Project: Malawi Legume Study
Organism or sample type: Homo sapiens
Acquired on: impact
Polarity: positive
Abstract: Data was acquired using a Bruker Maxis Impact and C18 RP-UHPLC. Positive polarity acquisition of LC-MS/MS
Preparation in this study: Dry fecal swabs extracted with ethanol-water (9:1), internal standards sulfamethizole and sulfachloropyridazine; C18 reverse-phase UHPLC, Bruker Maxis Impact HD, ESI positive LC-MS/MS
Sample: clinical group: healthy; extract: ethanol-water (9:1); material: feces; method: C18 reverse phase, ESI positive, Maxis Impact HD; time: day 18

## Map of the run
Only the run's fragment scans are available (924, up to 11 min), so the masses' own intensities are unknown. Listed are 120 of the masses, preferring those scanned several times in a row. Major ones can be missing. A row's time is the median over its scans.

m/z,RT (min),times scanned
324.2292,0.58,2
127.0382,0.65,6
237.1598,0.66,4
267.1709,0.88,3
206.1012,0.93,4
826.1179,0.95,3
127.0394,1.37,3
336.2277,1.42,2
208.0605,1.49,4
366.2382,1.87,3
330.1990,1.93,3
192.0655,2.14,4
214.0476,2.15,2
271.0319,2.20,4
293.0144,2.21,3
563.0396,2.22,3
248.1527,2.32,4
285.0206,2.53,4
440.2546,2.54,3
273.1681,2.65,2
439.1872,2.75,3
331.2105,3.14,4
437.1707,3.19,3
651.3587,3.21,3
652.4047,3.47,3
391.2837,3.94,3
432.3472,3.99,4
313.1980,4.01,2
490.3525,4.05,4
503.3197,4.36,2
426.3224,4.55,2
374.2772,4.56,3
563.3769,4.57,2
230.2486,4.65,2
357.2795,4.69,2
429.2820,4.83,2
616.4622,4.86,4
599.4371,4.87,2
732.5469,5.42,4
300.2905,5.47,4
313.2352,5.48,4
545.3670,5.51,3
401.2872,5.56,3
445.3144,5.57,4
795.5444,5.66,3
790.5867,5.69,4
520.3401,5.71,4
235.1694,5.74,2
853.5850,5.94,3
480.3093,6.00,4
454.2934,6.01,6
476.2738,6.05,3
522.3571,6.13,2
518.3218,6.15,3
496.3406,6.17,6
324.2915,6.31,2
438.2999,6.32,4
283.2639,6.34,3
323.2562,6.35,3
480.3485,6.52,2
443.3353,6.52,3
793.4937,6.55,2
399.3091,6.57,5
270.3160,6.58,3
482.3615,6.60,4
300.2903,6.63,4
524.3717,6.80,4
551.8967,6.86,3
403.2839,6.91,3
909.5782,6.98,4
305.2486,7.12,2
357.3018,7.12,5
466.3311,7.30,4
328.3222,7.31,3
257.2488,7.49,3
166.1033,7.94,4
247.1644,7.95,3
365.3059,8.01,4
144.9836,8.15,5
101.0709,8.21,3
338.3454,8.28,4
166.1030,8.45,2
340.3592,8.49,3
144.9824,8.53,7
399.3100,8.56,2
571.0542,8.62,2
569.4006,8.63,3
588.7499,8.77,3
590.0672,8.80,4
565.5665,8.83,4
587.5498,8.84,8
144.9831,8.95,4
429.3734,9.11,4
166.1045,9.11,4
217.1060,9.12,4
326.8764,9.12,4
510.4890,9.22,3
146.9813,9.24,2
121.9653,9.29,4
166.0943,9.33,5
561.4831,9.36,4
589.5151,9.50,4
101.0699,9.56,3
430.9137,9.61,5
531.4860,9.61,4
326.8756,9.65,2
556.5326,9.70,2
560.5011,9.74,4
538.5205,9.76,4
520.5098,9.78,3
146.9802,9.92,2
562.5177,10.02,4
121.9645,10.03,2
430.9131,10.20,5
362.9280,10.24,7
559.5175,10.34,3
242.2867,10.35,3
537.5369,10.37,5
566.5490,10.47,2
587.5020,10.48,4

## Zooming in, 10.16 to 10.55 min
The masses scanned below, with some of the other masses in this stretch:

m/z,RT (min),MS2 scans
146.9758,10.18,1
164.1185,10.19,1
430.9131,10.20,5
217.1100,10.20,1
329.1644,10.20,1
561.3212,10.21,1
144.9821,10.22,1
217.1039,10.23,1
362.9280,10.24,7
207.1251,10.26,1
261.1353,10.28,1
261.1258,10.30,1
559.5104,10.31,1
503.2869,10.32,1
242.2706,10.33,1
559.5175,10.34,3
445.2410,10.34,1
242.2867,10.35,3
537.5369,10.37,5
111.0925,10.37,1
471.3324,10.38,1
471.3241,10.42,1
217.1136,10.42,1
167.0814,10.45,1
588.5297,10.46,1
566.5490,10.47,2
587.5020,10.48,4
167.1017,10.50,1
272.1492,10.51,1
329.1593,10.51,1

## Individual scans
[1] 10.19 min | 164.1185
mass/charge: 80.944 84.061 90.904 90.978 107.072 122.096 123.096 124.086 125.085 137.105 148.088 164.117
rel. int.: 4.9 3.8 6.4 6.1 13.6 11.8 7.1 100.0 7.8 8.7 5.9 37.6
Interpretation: Likely formula C9H13N3 ([M+H]+, ion C9H14N3+).
Annotated peaks: 122.096: C8H12N+ (CH2N2 lost); 124.086: C6H10N3+ (C3H4 lost); 148.088: C8H10N3+ (CH4 lost); 164.117: C9H14N3+ (precursor)

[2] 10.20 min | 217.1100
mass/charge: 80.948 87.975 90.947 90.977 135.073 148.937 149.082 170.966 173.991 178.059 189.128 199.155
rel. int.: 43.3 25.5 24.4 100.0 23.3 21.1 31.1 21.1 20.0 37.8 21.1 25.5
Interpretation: Likely inorganic or metal-containing ion. A better scan would help confirm this.

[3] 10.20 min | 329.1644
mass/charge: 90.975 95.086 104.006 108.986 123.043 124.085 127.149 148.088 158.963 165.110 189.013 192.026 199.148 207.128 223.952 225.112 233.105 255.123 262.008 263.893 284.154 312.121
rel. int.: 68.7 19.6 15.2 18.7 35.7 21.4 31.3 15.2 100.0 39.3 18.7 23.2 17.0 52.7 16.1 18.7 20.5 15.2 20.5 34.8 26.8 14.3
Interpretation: By mass alone: 127.149 C9H19+, 95.086 C7H11+.

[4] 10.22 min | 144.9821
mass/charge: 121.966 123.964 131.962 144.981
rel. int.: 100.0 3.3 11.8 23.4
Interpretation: Likely inorganic or metal-containing ion.

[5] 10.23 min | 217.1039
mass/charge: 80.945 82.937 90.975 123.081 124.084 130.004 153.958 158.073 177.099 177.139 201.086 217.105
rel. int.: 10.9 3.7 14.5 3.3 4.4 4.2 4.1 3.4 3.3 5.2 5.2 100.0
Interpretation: Likely inorganic or metal-containing ion. A better scan would help confirm this.

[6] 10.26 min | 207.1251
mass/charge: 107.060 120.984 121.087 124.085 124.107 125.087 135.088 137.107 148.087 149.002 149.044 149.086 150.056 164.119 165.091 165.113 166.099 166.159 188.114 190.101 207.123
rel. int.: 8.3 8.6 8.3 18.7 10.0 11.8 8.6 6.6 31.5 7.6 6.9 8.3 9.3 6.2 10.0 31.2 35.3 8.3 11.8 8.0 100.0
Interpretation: Ion formula probably C10H15N4O+. A better scan would help confirm this.

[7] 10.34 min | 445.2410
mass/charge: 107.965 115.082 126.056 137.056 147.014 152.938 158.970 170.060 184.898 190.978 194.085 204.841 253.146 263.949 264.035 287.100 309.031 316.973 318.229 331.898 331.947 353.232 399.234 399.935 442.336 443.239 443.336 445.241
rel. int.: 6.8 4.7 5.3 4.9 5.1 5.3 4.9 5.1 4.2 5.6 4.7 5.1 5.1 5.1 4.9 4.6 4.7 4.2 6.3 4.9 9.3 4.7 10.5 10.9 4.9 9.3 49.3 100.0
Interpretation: Neutral losses: CH2O2 to 399.234. By mass alone: 126.056 C6H8NO2+.

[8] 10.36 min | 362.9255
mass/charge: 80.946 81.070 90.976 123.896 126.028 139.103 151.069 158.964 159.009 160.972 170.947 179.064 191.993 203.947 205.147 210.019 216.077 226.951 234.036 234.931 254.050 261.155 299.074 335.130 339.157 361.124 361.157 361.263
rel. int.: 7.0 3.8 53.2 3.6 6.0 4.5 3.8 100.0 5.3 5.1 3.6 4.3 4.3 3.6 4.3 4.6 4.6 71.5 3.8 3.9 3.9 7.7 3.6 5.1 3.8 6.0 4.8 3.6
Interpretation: Likely salt cluster ion.

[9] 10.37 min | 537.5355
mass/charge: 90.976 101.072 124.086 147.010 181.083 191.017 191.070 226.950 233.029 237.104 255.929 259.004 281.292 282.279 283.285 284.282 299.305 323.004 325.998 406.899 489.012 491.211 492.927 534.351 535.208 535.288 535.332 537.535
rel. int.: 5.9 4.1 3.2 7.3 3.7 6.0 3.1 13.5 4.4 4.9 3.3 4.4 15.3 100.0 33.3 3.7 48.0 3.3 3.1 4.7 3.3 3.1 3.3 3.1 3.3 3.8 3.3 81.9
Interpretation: [M+H]+ of C34H68N2O2; a weak lead is N-[2-(hexadecanoylamino)ethyl]hexadecanamide, CCCCCCCCCCCCCCCC(=O)NCCNC(=O)CCCCCCCCCCCCCCC or something close to it. Likely class: Fatty Acyls.
Annotated peaks: 101.072: C4H9N2O+; 282.279: C18H36NO+; 299.305: C18H39N2O+; 537.535: C34H69N2O2+ (precursor)

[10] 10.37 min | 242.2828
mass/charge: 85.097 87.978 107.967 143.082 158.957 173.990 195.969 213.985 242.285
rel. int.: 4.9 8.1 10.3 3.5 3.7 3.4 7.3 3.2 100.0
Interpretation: Ion formula probably C16H36N+. A better scan would help confirm this.

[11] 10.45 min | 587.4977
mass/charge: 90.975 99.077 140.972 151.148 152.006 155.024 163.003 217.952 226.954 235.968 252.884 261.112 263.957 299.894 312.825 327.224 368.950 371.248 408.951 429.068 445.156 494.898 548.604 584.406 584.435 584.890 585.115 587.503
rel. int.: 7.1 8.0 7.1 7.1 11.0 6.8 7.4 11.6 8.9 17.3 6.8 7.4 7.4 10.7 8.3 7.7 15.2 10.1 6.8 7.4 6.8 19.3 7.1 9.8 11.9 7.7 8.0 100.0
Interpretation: Ion formula probably C36H68NaO4+. This ion alone may not settle the call.

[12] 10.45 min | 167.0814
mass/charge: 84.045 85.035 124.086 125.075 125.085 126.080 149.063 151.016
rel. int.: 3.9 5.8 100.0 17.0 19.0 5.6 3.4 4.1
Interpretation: Ion formula probably C8H11N2O2+. The call may need more than this one scan. Much of the strong signal is not assigned to this ion.

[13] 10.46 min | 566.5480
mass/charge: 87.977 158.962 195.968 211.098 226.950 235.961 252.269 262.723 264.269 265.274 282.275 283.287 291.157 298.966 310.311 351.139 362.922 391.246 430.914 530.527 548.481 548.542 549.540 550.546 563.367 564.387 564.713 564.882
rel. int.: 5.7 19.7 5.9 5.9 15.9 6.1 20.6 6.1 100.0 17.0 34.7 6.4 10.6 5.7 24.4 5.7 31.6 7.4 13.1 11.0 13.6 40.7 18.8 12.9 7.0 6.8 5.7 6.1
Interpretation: Likely formula C36H71NO3 ([M+H]+, ion C36H72NO3+).
Annotated peaks: 252.269: C17H34N+; 264.269: C18H34N+; 310.311: C20H40NO+; 530.527: C36H68NO+ (2 H2O lost); 548.542: C36H70NO2+ (H2O lost)

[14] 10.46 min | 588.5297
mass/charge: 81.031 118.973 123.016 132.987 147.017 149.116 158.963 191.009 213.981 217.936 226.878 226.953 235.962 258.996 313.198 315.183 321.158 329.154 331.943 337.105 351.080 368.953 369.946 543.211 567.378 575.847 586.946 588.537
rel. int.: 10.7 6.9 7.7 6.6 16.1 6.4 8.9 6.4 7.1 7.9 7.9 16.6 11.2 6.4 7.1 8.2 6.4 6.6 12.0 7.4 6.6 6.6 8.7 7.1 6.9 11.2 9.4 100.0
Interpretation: Appears at about the same time as scan 13, and the two masses fit one molecule, C36H71NO3, as [M+H]+ there and [M+Na]+ here. So this ion is probably C36H71NNaO3+.

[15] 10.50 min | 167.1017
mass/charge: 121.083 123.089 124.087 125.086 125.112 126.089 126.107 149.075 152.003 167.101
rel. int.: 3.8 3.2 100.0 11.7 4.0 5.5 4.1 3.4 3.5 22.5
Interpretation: Likely formula C8H11N3O ([M+H]+, ion C8H12N3O+). What was isolated is the M+1 isotope of that ion.

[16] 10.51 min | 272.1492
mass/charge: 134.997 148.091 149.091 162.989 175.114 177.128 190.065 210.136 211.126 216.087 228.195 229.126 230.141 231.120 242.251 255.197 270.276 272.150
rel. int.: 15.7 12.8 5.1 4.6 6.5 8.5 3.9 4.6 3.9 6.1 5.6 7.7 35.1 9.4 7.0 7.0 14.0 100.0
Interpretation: Neutral losses: C4H8 to 216.087. By mass alone: 149.091 C5H13N2O3+.

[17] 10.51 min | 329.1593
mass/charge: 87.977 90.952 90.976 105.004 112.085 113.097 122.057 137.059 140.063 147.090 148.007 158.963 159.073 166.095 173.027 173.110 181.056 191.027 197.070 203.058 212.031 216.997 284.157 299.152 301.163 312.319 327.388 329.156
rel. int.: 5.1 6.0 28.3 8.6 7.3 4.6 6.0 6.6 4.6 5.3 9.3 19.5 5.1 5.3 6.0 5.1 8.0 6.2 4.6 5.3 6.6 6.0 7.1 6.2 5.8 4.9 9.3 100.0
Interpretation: Neutral losses: CO to 301.163. By mass alone: 113.097 C7H13O+.

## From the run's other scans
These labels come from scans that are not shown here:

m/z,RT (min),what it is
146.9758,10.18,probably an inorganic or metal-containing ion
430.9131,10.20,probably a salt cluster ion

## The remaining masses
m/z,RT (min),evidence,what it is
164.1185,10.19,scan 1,probably C9H13N3 [M+H]+
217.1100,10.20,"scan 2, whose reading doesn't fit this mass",unlabelled
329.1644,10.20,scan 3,unlabelled
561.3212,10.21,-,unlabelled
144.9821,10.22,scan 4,probably an inorganic or metal-containing ion
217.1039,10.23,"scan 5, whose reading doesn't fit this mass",unlabelled
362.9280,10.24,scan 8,probably a salt cluster ion
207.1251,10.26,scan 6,tentatively C10H15N4O+
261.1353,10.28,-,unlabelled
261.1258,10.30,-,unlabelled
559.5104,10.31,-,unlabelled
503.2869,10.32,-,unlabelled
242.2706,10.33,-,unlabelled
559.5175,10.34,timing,"probably [M+Na]+ of the molecule that gives 537.5369 (tentatively N-[2-(hexadecanoylamino)ethyl]hexadecanamide or an isomer), usually a lab contaminant"
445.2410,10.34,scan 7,unlabelled
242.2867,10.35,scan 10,tentatively C16H36N+
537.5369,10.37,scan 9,"tentatively N-[2-(hexadecanoylamino)ethyl]hexadecanamide or an isomer, C34H68N2O2 [M+H]+, usually a lab contaminant"
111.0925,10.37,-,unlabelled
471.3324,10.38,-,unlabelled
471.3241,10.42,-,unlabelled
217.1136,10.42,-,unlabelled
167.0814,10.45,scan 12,tentatively C8H11N2O2+ (the spectrum may be mixed)
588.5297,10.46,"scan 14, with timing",probably [M+Na]+ of the molecule that gives 566.5490 (C36H71NO3)
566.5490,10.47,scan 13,probably C36H71NO3 [M+H]+
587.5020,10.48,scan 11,tentatively C36H68NaO4+
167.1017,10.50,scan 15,perhaps an isotope peak of C8H12N3O+
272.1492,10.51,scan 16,unlabelled
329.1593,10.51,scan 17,unlabelled

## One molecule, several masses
- At 10.37 min, 2 masses probably come from one molecule, tentatively N-[2-(hexadecanoylamino)ethyl]hexadecanamide or an isomer (C34H68N2O2), usually a lab contaminant: 537.5369 [M+H]+ and 559.5175 [M+Na]+.
- At 10.47 min, 2 masses probably come from one molecule, C36H71NO3: 566.5490 [M+H]+ and 588.5297 [M+Na]+.